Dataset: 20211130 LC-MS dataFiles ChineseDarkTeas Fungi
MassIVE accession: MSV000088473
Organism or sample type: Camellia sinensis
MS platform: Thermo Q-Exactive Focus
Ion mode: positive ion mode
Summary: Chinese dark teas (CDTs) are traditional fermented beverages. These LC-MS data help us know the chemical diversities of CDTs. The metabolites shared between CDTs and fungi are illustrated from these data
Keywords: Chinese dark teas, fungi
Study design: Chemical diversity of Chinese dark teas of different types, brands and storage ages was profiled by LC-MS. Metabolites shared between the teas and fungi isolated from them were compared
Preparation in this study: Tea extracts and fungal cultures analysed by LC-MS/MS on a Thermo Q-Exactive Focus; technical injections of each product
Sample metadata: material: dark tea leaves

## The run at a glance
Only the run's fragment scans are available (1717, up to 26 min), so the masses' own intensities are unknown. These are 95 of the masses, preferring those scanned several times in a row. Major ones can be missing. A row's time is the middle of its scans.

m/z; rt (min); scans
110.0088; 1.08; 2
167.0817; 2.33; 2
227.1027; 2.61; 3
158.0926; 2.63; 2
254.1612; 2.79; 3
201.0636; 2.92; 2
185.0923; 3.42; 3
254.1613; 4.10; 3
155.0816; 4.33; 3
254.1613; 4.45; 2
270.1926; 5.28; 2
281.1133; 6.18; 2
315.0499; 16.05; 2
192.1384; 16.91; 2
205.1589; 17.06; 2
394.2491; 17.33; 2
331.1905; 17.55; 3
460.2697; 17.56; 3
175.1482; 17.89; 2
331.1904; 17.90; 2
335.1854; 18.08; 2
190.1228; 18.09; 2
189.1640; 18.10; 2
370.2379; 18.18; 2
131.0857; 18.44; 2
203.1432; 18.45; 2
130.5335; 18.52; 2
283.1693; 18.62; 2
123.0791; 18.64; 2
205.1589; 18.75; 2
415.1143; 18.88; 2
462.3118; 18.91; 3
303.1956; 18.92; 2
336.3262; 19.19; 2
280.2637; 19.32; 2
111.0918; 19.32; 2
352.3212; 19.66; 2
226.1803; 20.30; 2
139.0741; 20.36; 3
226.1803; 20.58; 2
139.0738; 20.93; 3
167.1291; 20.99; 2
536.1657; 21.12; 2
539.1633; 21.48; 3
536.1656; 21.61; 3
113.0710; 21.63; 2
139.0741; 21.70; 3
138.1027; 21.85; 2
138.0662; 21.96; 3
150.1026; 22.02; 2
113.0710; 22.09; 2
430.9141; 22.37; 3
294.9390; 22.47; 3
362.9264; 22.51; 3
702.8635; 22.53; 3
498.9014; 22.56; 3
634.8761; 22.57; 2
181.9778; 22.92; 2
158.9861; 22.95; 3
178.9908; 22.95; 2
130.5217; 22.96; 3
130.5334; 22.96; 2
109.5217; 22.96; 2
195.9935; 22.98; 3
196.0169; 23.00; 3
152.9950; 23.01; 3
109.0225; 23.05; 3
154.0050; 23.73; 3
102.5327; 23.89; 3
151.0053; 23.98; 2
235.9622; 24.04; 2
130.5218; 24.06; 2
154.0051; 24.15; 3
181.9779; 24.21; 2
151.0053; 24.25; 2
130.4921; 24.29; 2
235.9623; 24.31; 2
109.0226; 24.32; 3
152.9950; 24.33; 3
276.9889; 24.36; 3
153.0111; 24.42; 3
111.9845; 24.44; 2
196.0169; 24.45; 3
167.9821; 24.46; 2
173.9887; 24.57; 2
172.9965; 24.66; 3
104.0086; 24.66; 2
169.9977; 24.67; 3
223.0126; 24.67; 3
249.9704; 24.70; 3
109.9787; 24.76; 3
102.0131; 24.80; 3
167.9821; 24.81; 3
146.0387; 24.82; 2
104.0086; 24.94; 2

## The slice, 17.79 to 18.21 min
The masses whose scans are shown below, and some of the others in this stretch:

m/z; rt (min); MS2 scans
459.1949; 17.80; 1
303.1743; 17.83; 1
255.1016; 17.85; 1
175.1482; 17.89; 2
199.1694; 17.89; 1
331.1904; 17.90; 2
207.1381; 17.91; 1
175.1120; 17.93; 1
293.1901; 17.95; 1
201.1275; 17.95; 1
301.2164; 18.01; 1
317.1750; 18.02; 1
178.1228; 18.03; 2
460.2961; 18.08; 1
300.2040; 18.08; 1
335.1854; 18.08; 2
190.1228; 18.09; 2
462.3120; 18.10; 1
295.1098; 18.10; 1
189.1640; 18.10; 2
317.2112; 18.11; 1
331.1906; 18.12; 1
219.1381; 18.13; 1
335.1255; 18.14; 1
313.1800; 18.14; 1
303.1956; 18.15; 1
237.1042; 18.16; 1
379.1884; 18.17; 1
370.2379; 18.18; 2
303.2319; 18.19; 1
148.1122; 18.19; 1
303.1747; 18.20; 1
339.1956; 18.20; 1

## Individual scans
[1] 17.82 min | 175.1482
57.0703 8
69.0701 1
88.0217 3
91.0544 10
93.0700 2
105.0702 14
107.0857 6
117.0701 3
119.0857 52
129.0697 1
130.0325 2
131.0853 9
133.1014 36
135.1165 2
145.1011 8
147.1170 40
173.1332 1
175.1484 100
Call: The ion is C13H19+.
Peak assignments:
  175.1484 C13H19+ precursor
  147.1170 C11H15+ (loss of C2H4)
  145.1011 C11H13+ (loss of C2H6)
  133.1014 C10H13+ (loss of C3H6)
  131.0853 C10H11+ (loss of C3H8)
  119.0857 C9H11+ (loss of C4H8)
  117.0701 C9H9+ (loss of C4H10)
  107.0857 C8H11+ (loss of C5H8)
  105.0702 C8H9+ (loss of C5H10)
  91.0544 C7H7+ (loss of C6H12)
  57.0703 C4H9+ (loss of C9H10)
Possible structures for C13H20O [M+H-H2O]+ (probability):
  2,5,5-trimethyl-1,3,6,7-tetrahydronaphthalen-2-ol, CC1(O)CC=C2C(=CCCC2(C)C)C1: 12%
  CC1=CC2=CC(O)CC(C)(C)C2CC1 (in silico): 3%
  none of these: 85%

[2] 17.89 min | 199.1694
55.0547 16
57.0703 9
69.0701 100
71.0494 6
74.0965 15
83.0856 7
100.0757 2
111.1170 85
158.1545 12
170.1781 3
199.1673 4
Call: The ion is C12H23O2+.
Peak assignments:
  111.1170 C8H15+ (loss of C4H8O2)
  83.0856 C6H11+ (loss of C6H12O2)
  71.0494 C4H7O+ (loss of C8H16O)
  69.0701 C5H9+ (loss of C7H14O2)
  57.0703 C4H9+ (loss of C8H14O2)
  55.0547 C4H7+ (loss of C8H16O2)

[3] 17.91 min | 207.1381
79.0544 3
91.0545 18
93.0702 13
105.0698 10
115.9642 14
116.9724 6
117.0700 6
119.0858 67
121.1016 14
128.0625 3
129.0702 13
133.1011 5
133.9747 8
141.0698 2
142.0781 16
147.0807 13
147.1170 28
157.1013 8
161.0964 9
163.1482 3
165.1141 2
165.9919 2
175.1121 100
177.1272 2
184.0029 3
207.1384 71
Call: The ion is C13H19O2+.
Peak assignments:
  207.1384 C13H19O2+ precursor
  175.1121 C12H15O+ (loss of CH4O)
  161.0964 C11H13O+ (loss of C2H6O)
  157.1013 C12H13+
  147.1170 C11H15+ (loss of C2H4O2)
  147.0807 C10H11O+ (loss of C3H8O)
  142.0781 C11H10+•
  133.1011 C10H13+ (loss of C3H6O2)
  129.0702 C10H9+
  121.1016 C9H13+ (loss of C4H6O2)
  119.0858 C9H11+ (loss of C4H8O2)
  117.0700 C9H9+ (loss of C4H10O2)
  105.0698 C8H9+ (loss of C5H10O2)
  93.0702 C7H9+ (loss of C6H10O2)
  91.0545 C7H7+ (loss of C6H12O2)

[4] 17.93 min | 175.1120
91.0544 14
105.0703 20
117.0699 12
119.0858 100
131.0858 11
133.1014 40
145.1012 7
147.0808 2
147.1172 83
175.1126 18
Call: The ion is C12H15O+.
Peak assignments:
  175.1126 C12H15O+ precursor
  147.1172 C11H15+ (loss of CO)
  145.1012 C11H13+ (loss of CH2O)
  133.1014 C10H13+ (loss of C2H2O)
  131.0858 C10H11+ (loss of C2H4O)
  119.0858 C9H11+ (loss of C3H4O)
  117.0699 C9H9+ (loss of C3H6O)
  105.0703 C8H9+ (loss of C4H6O)
  91.0544 C7H7+ (loss of C5H8O)

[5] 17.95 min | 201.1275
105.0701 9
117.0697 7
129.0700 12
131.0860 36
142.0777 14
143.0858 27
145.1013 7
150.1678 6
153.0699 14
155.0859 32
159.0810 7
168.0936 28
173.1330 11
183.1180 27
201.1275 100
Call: The ion is C14H17O+.
Peak assignments:
  201.1275 C14H17O+ precursor
  183.1180 C14H15+ (loss of H2O)
  173.1330 C13H17+ (loss of CO)
  168.0936 C13H12+•
  159.0810 C11H11O+ (loss of C3H6)
  155.0859 C12H11+ (loss of C2H6O)
  153.0699 C12H9+
  145.1013 C11H13+ (loss of C3H4O)
  143.0858 C11H11+ (loss of C3H6O)
  142.0777 C11H10+•
  131.0860 C10H11+ (loss of C4H6O)
  129.0700 C10H9+ (loss of C4H8O)
  117.0697 C9H9+ (loss of C5H8O)
  105.0701 C8H9+ (loss of C6H8O)

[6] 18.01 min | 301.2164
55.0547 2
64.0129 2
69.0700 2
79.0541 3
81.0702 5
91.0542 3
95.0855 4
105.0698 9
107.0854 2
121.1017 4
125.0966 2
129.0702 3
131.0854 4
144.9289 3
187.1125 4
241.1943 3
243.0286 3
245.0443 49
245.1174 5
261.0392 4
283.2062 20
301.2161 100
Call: The ion is C20H29O2+.

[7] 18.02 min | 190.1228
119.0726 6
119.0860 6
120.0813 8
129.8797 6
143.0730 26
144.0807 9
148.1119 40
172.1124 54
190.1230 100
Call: Ion C12H16NO+, likely [M+H]+ of C12H15NO; structure open.
Peak assignments:
  190.1230 C12H16NO+ precursor
  172.1124 C12H14N+ (loss of H2O)
  148.1119 C10H14N+ (loss of C2H2O)
  144.0807 C10H10N+ (loss of C2H6O)
  143.0730 C10H9N+•
  120.0813 C8H10N+ (loss of C4H6O)
  119.0860 C9H11+ (loss of C3H5NO)
  119.0726 C8H9N+•

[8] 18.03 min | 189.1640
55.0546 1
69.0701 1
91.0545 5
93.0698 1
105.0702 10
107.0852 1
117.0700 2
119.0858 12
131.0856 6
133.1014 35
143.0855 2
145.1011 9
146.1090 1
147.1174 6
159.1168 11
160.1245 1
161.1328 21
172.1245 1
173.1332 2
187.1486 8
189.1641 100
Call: The ion is C14H21+.
Peak assignments:
  189.1641 C14H21+ precursor
  173.1332 C13H17+ (loss of CH4)
  161.1328 C12H17+ (loss of C2H4)
  159.1168 C12H15+ (loss of C2H6)
  147.1174 C11H15+ (loss of C3H6)
  145.1011 C11H13+ (loss of C3H8)
  133.1014 C10H13+ (loss of C4H8)
  131.0856 C10H11+ (loss of C4H10)
  119.0858 C9H11+ (loss of C5H10)
  117.0700 C9H9+ (loss of C5H12)
  105.0702 C8H9+ (loss of C6H12)
  91.0545 C7H7+ (loss of C7H14)

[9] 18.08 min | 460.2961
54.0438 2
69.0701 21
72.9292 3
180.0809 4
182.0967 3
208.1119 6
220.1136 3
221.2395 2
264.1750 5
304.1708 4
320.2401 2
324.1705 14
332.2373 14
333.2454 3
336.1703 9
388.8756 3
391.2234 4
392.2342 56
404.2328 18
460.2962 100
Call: Ion C29H38N3O2+, likely [M+H]+ of C29H37N3O2; structure open.
Peak assignments:
  460.2962 C29H38N3O2+ precursor
  392.2342 C24H30N3O2+ (loss of C5H8)
  336.1703 C20H22N3O2+ (loss of C9H16)
  332.2373 C24H30N+ (loss of C5H8N2O2)
  324.1705 C19H22N3O2+ (loss of C10H16)
  304.1708 C21H22NO+ (loss of C8H16N2O)
  264.1750 C19H22N+ (loss of C10H16N2O2)
  208.1119 C15H14N+
  182.0967 C13H12N+
  180.0809 C13H10N+
  69.0701 C5H9+
Possible structures for C29H37N3O2 [M+H]+ (probability):
  C=CC(C)(C)c1[nH]c2c(C=CC(=C)C)cc(CC=C(C)C)cc2c1CC1N=C(O)C(C)N=C1O (in silico): 7%
  C=CC(C)(C)c1[nH]c2c(C=CC(=C)C)c(CC=C(C)C)ccc2c1CC1NC(=O)C(C)NC1=O (in silico): 5%
  C=CC(C)(C)c1[nH]c2ccc(C=CC(=C)C)c(CC=C(C)C)c2c1CC1NC(=O)C(C)NC1=O (in silico): 3%
  none of these: 85%

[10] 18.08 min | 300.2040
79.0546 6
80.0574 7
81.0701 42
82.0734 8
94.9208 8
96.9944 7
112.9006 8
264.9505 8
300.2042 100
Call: By mass alone: 81.0701 C6H9+, 79.0546 C6H7+. Formula: undetermined. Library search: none.

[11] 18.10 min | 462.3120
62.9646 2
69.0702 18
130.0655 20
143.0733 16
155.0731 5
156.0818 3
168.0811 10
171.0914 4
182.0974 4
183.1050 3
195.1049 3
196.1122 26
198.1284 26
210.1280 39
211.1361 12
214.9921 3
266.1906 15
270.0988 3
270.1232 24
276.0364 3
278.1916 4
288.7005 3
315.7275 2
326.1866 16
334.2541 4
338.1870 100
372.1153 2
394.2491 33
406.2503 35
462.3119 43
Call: C29H39N3O2, [M+H]+: echinulin or an isomer (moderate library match). C=CC(C)(C)c1[nH]c2c(CC=C(C)C)cc(CC=C(C)C)cc2c1CC1NC(=O)C(C)NC1=O. Compound class: Organic acids and derivatives > Carboxylic acids and derivatives.
Peak assignments:
  462.3119 C29H40N3O2+ precursor
  406.2503 C25H32N3O2+ (loss of C4H8)
  394.2491 C24H32N3O2+ (loss of C5H8)
  338.1870 C20H24N3O2+ (loss of C9H16)
  334.2541 C24H32N+ (loss of C5H8N2O2)
  326.1866 C19H24N3O2+ (loss of C10H16)
  278.1916 C20H24N+ (loss of C9H16N2O2)
  266.1906 C19H24N+ (loss of C10H16N2O2)
  211.1361 C15H17N+•
  210.1280 C15H16N+
  198.1284 C14H16N+
  196.1122 C14H14N+
  171.0914 C11H11N2+
  156.0818 C11H10N+
  143.0733 C10H9N+•
  130.0655 C9H8N+

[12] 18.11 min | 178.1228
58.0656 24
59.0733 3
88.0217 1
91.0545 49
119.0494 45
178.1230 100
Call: The ion is C11H16NO+. Class: Benzene and substituted derivatives.
Peak assignments:
  178.1230 C11H16NO+ precursor
  119.0494 C8H7O+ (loss of C3H9N)
  91.0545 C7H7+ (loss of C4H9NO)
  58.0656 C3H8N+ (loss of C8H8O)
Possible structures for C11H16NO [M]+ (probability):
  (3-formylphenyl)methyl-trimethylazanium, C[N+](C)(C)Cc1cccc(C=O)c1: 34%
  (2-formylphenyl)methyl-trimethylazanium, C[N+](C)(C)Cc1ccccc1C=O: 27%
  trimethyl(phenacyl)azanium, C[N+](C)(C)CC(=O)c1ccccc1: 16%
  (4-formylphenyl)methyl-trimethylazanium, C[N+](C)(C)Cc1ccc(C=O)cc1: 4%
  none of these: 19%

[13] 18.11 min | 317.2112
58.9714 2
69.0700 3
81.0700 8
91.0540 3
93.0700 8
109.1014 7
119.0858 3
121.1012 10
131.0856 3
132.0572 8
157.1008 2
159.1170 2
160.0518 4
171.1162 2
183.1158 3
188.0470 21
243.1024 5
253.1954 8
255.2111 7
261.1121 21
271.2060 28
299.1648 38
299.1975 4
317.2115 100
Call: The ion is C20H29O3+.

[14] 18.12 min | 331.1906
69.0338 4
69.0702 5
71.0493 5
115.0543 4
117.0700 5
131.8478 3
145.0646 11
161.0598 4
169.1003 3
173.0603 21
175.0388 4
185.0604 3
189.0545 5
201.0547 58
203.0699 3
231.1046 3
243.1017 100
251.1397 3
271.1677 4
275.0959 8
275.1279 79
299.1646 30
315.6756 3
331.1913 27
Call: Ion C20H27O4+, likely [M+H]+ of C20H26O4; structure open.
Peak assignments:
  331.1913 C20H27O4+ precursor
  299.1646 C19H23O3+ (loss of CH4O)
  275.1279 C16H19O4+ (loss of C4H8)
  243.1017 C15H15O3+ (loss of C5H12O)
  201.0547 C12H9O3+ (loss of C8H18O)
  189.0545 C11H9O3+ (loss of C9H18O)
  175.0388 C10H7O3+ (loss of C10H20O)
  173.0603 C11H9O2+ (loss of C9H18O2)
  161.0598 C10H9O2+ (loss of C10H18O2)
  145.0646 C10H9O+ (loss of C10H18O3)
  117.0700 C9H9+
  71.0493 C4H7O+
  69.0702 C5H9+

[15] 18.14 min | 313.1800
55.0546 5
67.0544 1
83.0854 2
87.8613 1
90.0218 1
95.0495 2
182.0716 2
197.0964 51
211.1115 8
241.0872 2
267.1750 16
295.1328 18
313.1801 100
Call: The ion is C20H25O3+.
Peak assignments:
  313.1801 C20H25O3+ precursor
  267.1750 C19H23O+ (loss of CH2O2)
  241.0872 C15H13O3+ (loss of C5H12)
  211.1115 C15H15O+ (loss of C5H10O2)
  197.0964 C14H13O+ (loss of C6H12O2)
  95.0495 C6H7O+
  55.0546 C4H7+

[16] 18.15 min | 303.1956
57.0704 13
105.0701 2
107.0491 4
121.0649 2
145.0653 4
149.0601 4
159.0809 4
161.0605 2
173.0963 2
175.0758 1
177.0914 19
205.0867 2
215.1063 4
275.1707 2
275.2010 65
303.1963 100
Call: The ion is C19H27O3+.
Peak assignments:
  303.1963 C19H27O3+ precursor
  275.2010 C18H27O2+ (loss of CO)
  215.1063 C14H15O2+ (loss of C5H12O)
  177.0914 C11H13O2+ (loss of C8H14O)
  159.0809 C11H11O+ (loss of C8H16O2)
  149.0601 C9H9O2+ (loss of C10H18O)
  145.0653 C10H9O+ (loss of C9H18O2)
  107.0491 C7H7O+ (loss of C12H20O2)
  57.0704 C4H9+

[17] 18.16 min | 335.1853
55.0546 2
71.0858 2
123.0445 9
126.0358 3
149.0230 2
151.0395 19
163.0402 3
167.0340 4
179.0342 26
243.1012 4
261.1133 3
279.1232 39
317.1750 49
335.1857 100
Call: The ion is C19H27O5+.
Peak assignments:
  335.1857 C19H27O5+ precursor
  317.1750 C19H25O4+ (loss of H2O)
  279.1232 C15H19O5+ (loss of C4H8)
  261.1133 C15H17O4+ (loss of C4H10O)
  179.0342 C9H7O4+ (loss of C10H20O)
  167.0340 C8H7O4+ (loss of C11H20O)
  163.0402 C9H7O3+ (loss of C10H20O2)
  151.0395 C8H7O3+ (loss of C11H20O2)
  149.0230 C8H5O3+ (loss of C11H22O2)
  123.0445 C7H7O2+
  71.0858 C5H11+
  55.0546 C4H7+

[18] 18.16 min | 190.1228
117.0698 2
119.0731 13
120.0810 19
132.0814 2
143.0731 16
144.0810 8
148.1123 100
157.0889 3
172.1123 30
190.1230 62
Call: Ion C12H16NO+, likely [M+H]+ of C12H15NO; structure open.
Peak assignments:
  190.1230 C12H16NO+ precursor
  172.1123 C12H14N+ (loss of H2O)
  148.1123 C10H14N+ (loss of C2H2O)
  144.0810 C10H10N+ (loss of C2H6O)
  143.0731 C10H9N+•
  120.0810 C8H10N+ (loss of C4H6O)
  119.0731 C8H9N+•

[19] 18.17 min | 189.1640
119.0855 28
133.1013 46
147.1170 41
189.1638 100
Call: The ion is C14H21+.
Peak assignments:
  189.1638 C14H21+ precursor
  147.1170 C11H15+ (loss of C3H6)
  133.1013 C10H13+ (loss of C4H8)
  119.0855 C9H11+ (loss of C5H10)

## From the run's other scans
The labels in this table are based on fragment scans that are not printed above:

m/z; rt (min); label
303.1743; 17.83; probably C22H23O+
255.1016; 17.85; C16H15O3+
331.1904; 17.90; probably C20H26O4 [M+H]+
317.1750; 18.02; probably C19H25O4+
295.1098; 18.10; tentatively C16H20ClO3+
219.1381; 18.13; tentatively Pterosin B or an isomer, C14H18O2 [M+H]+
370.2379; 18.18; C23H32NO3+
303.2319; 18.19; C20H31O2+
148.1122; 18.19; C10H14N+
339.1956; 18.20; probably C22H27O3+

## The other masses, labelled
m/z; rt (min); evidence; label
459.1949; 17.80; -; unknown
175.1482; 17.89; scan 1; C13H19+
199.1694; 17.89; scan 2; C12H23O2+
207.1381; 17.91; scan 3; C13H19O2+
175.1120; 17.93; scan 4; C12H15O+
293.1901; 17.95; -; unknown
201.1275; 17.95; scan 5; C14H17O+
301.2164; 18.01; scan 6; probably C20H29O2+
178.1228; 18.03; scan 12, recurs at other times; C11H16NO+ (perhaps background, or a peak's tail)
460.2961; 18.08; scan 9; probably C29H37N3O2 [M+H]+
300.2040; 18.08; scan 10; unknown
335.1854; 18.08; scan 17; C19H27O5+
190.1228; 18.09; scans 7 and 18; probably C12H15NO [M+H]+
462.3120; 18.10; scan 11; tentatively echinulin or an isomer, C29H39N3O2 [M+H]+
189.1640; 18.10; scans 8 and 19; C14H21+
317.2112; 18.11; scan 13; probably C20H29O3+
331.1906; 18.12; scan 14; probably C20H26O4 [M+H]+
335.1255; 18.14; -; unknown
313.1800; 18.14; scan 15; C20H25O3+
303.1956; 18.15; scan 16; C19H27O3+
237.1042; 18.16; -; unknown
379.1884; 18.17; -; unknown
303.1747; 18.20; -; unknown